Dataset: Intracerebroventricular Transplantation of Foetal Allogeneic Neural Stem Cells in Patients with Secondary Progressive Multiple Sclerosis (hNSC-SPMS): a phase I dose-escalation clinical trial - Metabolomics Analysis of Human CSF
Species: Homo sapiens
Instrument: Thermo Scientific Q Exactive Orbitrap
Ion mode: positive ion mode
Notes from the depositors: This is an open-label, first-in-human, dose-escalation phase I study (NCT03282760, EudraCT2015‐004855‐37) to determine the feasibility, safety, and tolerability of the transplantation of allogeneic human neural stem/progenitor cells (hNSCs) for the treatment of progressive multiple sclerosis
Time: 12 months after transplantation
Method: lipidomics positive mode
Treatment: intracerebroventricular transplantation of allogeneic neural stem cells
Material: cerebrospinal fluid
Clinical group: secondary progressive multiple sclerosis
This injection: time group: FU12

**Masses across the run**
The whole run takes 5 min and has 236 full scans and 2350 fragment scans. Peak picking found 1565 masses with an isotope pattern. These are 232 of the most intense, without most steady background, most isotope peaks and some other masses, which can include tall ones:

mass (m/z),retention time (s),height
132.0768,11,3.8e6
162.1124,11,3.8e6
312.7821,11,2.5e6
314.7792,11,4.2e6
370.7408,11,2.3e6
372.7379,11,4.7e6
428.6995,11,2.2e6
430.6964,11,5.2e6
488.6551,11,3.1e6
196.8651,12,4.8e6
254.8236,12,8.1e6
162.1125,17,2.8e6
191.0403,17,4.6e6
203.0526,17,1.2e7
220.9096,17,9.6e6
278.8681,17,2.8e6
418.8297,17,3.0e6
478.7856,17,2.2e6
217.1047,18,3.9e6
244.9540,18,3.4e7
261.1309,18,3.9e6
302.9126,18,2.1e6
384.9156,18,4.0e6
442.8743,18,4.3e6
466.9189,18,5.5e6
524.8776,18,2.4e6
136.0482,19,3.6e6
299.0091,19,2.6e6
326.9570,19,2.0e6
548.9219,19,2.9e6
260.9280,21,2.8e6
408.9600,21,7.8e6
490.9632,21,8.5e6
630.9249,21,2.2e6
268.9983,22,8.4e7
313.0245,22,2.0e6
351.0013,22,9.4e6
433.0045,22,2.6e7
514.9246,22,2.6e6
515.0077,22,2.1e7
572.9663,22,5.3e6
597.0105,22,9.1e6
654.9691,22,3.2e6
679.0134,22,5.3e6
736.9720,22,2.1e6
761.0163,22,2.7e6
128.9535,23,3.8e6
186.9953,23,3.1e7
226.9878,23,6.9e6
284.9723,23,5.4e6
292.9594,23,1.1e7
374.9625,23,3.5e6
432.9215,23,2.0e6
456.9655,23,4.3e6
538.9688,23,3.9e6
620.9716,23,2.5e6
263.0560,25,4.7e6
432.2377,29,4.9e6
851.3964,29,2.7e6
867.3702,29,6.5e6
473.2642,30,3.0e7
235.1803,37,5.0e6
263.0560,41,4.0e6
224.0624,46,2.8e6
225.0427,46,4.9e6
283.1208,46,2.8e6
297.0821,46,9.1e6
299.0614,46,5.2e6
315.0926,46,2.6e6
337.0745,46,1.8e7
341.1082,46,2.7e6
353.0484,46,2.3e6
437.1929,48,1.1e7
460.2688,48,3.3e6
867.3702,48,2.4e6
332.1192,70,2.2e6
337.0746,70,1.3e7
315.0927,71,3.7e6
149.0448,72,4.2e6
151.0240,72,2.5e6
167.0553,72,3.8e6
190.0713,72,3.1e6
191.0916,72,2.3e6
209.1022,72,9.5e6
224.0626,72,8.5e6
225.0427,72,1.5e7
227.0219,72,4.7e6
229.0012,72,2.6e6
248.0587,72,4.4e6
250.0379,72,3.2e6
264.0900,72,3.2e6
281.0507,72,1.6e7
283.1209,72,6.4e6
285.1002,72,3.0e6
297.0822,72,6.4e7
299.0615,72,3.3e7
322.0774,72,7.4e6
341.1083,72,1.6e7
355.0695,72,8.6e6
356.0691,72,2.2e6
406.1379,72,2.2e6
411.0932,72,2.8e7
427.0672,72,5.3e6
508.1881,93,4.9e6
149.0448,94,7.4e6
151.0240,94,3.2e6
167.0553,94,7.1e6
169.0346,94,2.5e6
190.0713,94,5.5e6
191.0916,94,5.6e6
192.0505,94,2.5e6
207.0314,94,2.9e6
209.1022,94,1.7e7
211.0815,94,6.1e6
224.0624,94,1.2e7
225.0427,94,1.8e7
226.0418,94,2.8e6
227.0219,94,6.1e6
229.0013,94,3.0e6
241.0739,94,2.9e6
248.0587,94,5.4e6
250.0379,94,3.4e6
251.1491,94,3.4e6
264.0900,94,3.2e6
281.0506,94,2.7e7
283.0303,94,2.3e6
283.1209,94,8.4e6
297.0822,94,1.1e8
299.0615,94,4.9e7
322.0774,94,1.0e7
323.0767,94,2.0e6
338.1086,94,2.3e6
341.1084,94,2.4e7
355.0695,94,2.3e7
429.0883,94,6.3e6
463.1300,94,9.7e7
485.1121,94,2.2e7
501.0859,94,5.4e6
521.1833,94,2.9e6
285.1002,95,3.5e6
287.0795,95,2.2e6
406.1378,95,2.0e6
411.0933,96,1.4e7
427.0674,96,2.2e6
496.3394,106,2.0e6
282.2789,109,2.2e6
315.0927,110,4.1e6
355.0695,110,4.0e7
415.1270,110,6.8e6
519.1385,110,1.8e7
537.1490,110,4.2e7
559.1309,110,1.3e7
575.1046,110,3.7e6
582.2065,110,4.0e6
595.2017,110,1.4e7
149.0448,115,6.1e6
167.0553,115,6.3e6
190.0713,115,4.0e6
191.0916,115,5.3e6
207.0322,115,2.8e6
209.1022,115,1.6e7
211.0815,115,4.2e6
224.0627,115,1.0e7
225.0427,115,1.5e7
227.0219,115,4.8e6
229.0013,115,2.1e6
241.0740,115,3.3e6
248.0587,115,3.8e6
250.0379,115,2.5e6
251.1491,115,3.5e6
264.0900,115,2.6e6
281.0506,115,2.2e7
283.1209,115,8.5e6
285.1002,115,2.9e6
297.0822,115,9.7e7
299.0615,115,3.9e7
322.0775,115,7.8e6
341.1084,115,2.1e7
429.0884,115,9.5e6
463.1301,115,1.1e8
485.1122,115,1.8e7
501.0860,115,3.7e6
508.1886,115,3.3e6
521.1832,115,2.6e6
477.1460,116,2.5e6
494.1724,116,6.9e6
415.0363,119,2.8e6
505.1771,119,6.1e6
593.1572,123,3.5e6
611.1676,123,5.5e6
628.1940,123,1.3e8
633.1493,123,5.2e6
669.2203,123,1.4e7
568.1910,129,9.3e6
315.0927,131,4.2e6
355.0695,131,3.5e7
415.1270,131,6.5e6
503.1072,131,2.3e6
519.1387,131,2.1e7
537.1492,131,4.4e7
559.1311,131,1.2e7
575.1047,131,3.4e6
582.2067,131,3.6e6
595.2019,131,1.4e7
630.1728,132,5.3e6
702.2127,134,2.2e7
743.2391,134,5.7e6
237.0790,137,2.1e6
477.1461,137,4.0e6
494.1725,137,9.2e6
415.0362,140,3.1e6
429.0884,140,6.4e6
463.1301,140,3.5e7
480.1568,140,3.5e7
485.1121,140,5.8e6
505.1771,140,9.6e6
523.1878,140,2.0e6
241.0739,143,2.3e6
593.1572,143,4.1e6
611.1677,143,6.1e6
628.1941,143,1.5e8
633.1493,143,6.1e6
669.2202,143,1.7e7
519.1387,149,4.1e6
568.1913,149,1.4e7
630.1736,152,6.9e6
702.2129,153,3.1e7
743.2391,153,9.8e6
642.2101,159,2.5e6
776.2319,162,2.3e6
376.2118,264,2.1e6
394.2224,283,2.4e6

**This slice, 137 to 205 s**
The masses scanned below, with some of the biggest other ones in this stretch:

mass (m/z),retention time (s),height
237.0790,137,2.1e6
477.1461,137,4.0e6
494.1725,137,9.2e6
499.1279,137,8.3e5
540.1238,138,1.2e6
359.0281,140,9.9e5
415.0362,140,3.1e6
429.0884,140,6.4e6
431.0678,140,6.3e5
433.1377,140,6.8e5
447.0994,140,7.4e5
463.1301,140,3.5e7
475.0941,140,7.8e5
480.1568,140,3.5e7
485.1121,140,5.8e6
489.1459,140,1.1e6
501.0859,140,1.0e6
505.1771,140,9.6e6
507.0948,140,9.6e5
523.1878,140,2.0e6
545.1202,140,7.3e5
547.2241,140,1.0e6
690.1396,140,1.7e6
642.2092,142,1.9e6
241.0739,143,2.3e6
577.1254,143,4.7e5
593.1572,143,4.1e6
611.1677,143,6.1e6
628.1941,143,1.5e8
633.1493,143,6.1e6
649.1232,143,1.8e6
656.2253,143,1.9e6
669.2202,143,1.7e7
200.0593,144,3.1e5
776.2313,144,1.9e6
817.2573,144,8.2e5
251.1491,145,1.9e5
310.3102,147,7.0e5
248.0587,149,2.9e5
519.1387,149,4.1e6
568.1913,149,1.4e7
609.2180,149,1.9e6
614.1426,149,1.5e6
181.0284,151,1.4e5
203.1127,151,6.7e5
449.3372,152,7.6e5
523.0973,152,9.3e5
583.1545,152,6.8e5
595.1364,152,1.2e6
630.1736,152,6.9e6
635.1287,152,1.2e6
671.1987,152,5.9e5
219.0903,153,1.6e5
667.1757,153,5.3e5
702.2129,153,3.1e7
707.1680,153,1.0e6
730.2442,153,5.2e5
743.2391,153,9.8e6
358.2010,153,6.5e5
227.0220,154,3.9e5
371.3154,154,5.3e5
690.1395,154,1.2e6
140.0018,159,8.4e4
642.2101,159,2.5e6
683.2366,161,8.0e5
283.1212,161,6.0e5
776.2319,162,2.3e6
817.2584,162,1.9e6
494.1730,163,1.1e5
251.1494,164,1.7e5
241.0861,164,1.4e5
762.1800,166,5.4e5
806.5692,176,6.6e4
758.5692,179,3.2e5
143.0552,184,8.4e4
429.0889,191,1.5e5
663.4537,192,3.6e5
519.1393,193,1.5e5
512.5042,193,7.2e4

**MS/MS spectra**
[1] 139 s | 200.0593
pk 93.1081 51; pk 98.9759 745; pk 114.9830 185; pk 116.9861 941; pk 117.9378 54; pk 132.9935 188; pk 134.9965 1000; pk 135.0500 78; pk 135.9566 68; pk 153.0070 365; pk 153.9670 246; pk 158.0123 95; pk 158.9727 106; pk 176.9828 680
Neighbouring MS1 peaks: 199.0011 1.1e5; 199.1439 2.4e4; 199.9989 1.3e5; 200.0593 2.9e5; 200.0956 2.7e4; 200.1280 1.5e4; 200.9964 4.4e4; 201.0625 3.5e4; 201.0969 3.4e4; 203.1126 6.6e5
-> Likely calcium adduct ion: CaC8H13N2Na+. (p = 0.68)

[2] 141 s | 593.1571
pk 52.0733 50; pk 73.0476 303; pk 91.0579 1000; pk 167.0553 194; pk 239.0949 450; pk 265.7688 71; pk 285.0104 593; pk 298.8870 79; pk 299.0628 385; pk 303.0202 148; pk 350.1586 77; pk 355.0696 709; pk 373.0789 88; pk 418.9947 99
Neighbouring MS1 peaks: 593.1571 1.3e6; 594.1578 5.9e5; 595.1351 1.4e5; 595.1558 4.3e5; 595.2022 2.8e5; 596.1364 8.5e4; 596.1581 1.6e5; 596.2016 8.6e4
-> Reads as siloxane background ion. (p = 0.95)

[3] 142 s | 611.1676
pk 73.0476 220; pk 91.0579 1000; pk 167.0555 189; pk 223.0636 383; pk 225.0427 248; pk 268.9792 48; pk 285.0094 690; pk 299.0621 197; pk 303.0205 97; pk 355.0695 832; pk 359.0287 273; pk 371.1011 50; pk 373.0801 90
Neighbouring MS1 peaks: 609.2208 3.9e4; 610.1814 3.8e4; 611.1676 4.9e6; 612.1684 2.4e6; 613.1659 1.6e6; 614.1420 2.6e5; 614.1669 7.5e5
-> Reads as siloxane background ion. (p = 0.95)

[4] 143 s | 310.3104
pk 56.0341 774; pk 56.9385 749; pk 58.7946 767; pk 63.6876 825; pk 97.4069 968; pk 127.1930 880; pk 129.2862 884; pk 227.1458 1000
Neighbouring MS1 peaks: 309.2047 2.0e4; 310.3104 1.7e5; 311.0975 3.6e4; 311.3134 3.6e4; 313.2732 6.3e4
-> Ion formula probably C20H40NO+. Some main peaks are unassigned, so the spectrum may be mixed.

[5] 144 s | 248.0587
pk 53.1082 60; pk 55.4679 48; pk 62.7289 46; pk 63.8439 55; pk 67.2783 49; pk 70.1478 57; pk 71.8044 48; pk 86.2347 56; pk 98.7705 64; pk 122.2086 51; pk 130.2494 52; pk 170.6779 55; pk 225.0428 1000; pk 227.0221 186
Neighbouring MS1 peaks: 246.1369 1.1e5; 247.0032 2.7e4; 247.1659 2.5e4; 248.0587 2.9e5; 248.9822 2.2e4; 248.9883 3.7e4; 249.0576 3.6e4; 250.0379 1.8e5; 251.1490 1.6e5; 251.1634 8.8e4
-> Reads as siloxane background ion. (p = 0.95)

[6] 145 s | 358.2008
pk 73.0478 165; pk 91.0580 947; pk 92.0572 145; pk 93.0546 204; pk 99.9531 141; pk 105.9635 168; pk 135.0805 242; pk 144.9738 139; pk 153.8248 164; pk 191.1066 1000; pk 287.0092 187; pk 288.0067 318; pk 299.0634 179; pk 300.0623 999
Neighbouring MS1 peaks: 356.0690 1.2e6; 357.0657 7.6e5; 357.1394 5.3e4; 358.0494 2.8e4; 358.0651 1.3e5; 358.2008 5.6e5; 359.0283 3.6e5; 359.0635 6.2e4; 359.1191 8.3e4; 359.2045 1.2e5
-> [M+NH4]+ of C21H24O4: Bisphenol A diglycidyl ether, CC(C)(c1ccc(OCC2CO2)cc1)c1ccc(OCC2CO2)cc1. Some main peaks are unassigned, so the spectrum may be mixed.

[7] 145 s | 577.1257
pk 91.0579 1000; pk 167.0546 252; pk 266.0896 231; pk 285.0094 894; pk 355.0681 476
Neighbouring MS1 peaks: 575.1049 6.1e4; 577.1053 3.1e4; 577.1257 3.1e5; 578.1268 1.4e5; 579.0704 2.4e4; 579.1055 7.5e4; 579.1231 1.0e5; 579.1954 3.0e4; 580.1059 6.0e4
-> Reads as siloxane background ion. A better scan would help confirm this. (p = 0.93)

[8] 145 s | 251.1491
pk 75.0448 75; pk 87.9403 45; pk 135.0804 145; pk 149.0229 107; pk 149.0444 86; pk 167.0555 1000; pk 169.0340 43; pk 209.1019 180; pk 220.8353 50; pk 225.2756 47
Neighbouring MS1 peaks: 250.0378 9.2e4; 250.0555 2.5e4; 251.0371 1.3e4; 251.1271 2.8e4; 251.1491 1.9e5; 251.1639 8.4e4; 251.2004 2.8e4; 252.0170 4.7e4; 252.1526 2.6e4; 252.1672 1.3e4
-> Mass differences fit C3H6 to 209.1019.

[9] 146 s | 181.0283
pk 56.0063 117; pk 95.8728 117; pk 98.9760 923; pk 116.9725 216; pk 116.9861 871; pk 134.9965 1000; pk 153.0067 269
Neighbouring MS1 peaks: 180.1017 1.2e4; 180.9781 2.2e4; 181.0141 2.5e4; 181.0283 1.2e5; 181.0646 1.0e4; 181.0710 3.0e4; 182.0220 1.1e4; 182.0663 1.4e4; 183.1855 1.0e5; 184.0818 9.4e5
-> Likely calcium adduct ion: CaC6H9N2O2+. (p = 0.89)

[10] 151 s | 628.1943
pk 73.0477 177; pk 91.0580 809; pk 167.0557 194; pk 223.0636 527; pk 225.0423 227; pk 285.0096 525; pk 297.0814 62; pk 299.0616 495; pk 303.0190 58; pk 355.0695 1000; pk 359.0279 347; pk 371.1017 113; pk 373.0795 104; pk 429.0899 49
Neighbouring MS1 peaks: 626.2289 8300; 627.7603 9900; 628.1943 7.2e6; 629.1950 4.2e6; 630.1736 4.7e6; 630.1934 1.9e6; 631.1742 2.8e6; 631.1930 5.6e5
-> Reads as siloxane background ion. (p = 0.95)

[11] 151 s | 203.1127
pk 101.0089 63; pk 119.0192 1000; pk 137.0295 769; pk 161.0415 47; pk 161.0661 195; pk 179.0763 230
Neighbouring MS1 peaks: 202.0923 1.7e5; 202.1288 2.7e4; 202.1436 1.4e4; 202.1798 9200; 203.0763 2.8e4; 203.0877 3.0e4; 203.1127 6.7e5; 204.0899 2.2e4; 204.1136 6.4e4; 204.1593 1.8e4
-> Likely magnesium adduct ion: MgC8H19O4+. (p = 0.80)

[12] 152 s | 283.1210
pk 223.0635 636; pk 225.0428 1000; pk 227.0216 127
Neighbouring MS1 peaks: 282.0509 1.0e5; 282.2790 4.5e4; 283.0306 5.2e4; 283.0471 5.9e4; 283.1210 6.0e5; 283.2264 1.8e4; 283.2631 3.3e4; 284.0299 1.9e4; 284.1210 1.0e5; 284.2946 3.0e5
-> Reads as siloxane background ion. (p = 0.95)

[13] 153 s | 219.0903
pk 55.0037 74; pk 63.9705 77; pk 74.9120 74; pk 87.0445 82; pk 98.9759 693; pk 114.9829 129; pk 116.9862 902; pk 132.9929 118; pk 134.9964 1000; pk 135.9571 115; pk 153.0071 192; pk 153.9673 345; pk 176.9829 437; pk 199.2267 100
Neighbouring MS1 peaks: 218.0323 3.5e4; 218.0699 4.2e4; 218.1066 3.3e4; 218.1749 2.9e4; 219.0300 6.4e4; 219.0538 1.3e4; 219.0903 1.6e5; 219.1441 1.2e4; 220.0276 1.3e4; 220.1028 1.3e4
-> Likely calcium adduct ion: CaC8H19O4+. (p = 0.91)

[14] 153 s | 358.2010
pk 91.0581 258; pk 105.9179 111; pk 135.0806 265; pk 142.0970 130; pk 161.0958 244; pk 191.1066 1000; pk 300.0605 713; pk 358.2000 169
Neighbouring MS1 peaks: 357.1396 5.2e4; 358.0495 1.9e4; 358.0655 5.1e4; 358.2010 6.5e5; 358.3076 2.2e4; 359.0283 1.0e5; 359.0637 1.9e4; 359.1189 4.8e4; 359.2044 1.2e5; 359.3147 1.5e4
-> Likely Bisphenol A diglycidyl ether, CC(C)(c1ccc(OCC2CO2)cc1)c1ccc(OCC2CO2)cc1 (C21H24O4, [M+NH4]+). (p = 0.71). Class: Benzene and substituted derivatives.
Fragment ions: 135.0806 C9H11O+; 161.0958 C11H13O+; 191.1066 C12H15O2+ (piece *C(C)(C)c1ccc(OCC2CO2)cc1); 358.2000 C21H28NO4+ (precursor)
Possible structures for C21H24O4 [M+NH4]+ (probability): Bisphenol A diglycidyl ether, CC(C)(c1ccc(OCC2CO2)cc1)c1ccc(OCC2CO2)cc1, p=71%; other, p=29%

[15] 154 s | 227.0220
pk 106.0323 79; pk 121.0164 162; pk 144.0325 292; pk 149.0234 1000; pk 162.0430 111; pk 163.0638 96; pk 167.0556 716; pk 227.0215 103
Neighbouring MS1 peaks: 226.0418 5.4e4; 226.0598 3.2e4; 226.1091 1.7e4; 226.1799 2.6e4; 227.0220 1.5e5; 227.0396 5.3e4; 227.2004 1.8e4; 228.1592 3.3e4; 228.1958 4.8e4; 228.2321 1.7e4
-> Reads as siloxane background ion. (p = 0.95)

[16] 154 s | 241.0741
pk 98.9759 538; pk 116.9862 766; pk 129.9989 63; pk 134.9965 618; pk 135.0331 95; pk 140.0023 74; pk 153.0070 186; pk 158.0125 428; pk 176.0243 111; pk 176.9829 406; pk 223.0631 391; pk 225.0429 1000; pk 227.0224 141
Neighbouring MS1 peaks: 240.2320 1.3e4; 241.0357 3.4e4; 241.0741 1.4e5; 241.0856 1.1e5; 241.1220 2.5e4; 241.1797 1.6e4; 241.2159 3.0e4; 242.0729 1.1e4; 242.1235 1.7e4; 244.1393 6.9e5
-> Reads as siloxane background ion. (p = 0.95) The spectrum may be mixed.

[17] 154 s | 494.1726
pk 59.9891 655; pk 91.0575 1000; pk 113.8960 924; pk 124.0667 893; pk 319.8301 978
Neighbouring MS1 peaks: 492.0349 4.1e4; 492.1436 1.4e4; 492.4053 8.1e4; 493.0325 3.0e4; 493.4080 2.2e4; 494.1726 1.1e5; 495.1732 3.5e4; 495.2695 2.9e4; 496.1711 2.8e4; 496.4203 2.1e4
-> Reads as siloxane background ion. A better scan would help confirm this. (p = 0.93)

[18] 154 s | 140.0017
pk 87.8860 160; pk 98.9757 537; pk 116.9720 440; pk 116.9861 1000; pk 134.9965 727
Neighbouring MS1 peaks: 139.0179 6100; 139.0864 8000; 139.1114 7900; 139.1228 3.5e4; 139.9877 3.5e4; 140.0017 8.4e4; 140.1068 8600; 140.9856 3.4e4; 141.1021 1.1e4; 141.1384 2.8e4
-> Reads as inorganic or metal-containing ion. (p = 0.80)

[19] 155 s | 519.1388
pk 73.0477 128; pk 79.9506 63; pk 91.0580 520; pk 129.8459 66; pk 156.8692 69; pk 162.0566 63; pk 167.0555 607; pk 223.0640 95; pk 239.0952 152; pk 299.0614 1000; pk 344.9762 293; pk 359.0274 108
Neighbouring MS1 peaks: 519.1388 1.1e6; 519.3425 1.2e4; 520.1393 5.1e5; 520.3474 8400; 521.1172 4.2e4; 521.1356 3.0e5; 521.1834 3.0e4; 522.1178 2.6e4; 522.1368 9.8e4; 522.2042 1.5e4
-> Reads as siloxane background ion. (p = 0.95)

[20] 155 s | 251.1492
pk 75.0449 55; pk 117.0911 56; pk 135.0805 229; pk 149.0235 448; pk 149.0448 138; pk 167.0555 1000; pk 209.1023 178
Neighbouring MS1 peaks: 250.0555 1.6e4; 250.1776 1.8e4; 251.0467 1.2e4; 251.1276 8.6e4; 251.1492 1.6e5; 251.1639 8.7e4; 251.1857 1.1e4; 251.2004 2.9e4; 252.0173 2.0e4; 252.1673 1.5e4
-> Unassigned. The spectrum may be mixed.

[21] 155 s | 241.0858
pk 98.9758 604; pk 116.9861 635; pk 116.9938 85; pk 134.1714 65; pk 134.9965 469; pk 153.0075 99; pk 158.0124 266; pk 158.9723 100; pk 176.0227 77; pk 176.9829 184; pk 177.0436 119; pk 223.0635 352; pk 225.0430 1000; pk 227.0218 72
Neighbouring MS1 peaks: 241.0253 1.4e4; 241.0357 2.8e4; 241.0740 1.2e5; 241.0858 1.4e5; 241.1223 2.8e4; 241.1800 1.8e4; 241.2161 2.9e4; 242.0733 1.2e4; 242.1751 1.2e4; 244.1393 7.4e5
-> Likely calcium adduct ion: CaC9H17N2O3+. (p = 0.76) The spectrum may be mixed.

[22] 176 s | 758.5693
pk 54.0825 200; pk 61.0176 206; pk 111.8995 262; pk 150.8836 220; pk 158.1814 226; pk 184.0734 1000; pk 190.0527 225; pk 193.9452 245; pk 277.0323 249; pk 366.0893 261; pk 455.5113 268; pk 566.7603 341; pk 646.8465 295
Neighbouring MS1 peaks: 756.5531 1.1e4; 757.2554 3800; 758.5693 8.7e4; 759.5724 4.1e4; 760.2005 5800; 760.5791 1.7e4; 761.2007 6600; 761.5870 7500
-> phosphatidylcholine; PC 34:2; C42H80NO8P; [M+H]+. Sum composition; the individual chains are not resolved.
Fragment ions: 184.0734 C5H15NO4P+

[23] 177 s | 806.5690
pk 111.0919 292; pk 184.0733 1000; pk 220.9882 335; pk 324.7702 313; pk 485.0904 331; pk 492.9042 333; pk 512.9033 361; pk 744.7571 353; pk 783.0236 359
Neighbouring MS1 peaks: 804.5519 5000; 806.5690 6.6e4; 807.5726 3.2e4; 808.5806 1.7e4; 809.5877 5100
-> phosphatidylcholine; PC 38:6; C46H80NO8P; [M+H]+. Only the total of carbons and double bonds is known.
Fragment ions: 184.0733 C5H15NO4P+

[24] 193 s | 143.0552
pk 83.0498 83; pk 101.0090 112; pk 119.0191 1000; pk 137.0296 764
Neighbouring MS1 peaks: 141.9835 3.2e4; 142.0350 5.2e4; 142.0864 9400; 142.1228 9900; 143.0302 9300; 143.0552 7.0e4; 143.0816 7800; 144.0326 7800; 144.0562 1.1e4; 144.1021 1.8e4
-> Likely magnesium adduct ion: MgC5H11O3+. (p = 0.75)

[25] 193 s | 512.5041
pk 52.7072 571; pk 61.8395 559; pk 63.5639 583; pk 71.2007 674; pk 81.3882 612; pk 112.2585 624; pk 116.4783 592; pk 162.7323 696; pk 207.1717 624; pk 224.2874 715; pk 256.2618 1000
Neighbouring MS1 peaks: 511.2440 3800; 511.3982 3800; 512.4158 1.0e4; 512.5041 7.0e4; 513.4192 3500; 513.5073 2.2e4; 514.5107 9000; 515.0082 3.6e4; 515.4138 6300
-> Ion formula probably C32H66NO3+. A better scan would help confirm this. Some main peaks are unassigned, so the spectrum may be mixed.

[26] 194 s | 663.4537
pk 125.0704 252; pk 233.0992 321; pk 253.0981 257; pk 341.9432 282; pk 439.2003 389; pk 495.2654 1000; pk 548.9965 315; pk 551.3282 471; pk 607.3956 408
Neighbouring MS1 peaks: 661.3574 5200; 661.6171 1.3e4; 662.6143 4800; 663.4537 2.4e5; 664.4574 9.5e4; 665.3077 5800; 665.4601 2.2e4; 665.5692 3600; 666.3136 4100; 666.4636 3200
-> Likely Tris(2,4-di-tert-butylphenyl)phosphate, CC(C)(C)c1ccc(OP(=O)(Oc2ccc(C(C)(C)C)cc2C(C)(C)C)Oc2ccc(C(C)(C)C)cc2C(C)(C)C)c(C(C)(C)C)c1 (C42H63O4P, [M+H]+). (p = 0.75).
Fragment ions: 253.0981 C13H18O3P+; 495.2654 C30H40O4P+; 551.3282 C34H48O4P+; 607.3956 C38H56O4P+
Possible structures for C42H63O4P [M+H]+ (probability): Tris(2,4-di-tert-butylphenyl)phosphate, CC(C)(C)c1ccc(OP(=O)(Oc2ccc(C(C)(C)C)cc2C(C)(C)C)Oc2ccc(C(C)(C)C)cc2C(C)(C)C)c(C(C)(C)C)c1, p=75%; tris(3,5-ditert-butylphenyl) phosphate, CC(C)(C)c1cc(OP(=O)(Oc2cc(C(C)(C)C)cc(C(C)(C)C)c2)Oc2cc(C(C)(C)C)cc(C(C)(C)C)c2)cc(C(C)(C)C)c1, p=4%; other, p=21%

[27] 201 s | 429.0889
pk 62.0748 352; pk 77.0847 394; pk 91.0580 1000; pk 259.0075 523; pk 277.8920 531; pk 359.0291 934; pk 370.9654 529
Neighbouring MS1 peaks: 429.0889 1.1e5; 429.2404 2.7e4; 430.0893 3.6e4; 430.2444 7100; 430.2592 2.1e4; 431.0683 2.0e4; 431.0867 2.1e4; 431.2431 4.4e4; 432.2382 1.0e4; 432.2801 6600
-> Reads as siloxane background ion. A better scan would help confirm this. (p = 0.93)

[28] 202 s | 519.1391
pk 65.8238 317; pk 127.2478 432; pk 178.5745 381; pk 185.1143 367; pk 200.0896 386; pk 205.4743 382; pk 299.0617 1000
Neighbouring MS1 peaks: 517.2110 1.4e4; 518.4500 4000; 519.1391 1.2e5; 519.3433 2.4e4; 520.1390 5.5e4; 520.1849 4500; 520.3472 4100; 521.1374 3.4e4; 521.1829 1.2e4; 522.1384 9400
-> Reads as siloxane background ion. A better scan would help confirm this. (p = 0.93)

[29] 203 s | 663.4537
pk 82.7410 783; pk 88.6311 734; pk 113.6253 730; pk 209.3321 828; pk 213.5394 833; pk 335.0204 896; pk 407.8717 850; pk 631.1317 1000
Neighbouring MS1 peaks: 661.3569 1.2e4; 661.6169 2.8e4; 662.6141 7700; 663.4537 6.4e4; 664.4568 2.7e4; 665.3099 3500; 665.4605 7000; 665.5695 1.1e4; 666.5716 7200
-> Ion formula probably C42H64O4P+. A better scan would help confirm this. Some main peaks are unassigned, so the spectrum may be mixed.

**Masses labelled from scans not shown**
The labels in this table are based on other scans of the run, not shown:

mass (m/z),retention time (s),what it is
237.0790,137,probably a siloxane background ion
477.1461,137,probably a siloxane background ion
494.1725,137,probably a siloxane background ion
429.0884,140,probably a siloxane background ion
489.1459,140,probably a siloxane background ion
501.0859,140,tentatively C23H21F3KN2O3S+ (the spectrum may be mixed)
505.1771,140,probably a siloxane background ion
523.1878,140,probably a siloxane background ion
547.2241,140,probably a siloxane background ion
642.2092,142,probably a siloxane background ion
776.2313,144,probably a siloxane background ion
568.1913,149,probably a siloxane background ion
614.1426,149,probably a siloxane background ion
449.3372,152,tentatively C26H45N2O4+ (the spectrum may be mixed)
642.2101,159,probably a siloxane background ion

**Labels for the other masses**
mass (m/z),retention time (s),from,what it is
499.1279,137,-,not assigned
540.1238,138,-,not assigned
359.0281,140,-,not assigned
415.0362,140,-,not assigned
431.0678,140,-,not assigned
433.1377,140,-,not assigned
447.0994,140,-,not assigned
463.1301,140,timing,probably [M+H]+ of the molecule that gives 501.0859 (tentatively C23H21F3N2O3S)
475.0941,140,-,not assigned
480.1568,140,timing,probably [M+NH4]+ of the molecule that gives 501.0859 (tentatively C23H21F3N2O3S)
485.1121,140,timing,probably [M+Na]+ of the molecule that gives 501.0859 (tentatively C23H21F3N2O3S)
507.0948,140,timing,probably [M+2Na-H]+ of the molecule that gives 501.0859 (tentatively C23H21F3N2O3S)
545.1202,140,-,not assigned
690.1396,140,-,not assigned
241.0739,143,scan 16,probably a siloxane background ion
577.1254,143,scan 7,probably a siloxane background ion
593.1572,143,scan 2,probably a siloxane background ion
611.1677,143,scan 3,probably a siloxane background ion
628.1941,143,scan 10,probably a siloxane background ion
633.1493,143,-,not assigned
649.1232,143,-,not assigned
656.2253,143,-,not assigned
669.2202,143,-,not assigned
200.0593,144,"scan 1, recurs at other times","probably a calcium adduct ion (perhaps background, or a peak's tail)"
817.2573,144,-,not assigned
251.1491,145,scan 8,not assigned
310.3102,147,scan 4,tentatively C20H40NO+ (the spectrum may be mixed)
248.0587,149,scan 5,probably a siloxane background ion
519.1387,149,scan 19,probably a siloxane background ion
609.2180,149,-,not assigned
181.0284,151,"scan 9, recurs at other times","probably a calcium adduct ion (perhaps background, or a peak's tail)"
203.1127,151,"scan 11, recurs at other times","probably a magnesium adduct ion (perhaps background, or a peak's tail)"
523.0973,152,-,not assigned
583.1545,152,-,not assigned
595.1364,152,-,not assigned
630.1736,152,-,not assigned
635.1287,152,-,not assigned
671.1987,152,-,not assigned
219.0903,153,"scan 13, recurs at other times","probably a calcium adduct ion (perhaps background, or a peak's tail)"
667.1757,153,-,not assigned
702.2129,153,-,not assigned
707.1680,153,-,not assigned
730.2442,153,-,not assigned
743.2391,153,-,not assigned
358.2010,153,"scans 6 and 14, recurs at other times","likely Bisphenol A diglycidyl ether, C21H24O4 [M+NH4]+ (the spectrum may be mixed), usually a lab contaminant (perhaps background, or a peak's tail)"
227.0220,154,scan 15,probably a siloxane background ion
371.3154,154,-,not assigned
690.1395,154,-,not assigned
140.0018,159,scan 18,probably an inorganic or metal-containing ion
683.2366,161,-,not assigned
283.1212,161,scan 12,probably a siloxane background ion
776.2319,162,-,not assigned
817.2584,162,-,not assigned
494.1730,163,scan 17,probably a siloxane background ion
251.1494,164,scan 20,not assigned
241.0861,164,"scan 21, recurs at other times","probably a calcium adduct ion (perhaps background, or a peak's tail)"
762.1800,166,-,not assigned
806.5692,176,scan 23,"PC 38:6, C46H80NO8P [M+H]+"
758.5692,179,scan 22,"PC 34:2, C42H80NO8P [M+H]+"
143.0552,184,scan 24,probably a magnesium adduct ion
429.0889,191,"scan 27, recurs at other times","probably a siloxane background ion (perhaps background, or a peak's tail)"
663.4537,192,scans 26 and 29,"likely Tris(2,4-di-tert-butylphenyl)phosphate, C42H63O4P [M+H]+, usually a lab contaminant"
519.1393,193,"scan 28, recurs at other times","probably a siloxane background ion (perhaps background, or a peak's tail)"
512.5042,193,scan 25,tentatively C32H66NO3+ (the spectrum may be mixed)

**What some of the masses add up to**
- At 140 s, 5 masses probably come from one molecule, C23H21F3N2O3S: 501.0859 [M+K]+, 463.1301 [M+H]+, 485.1121 [M+Na]+, 480.1568 [M+NH4]+ and 507.0948 [M+2Na-H]+.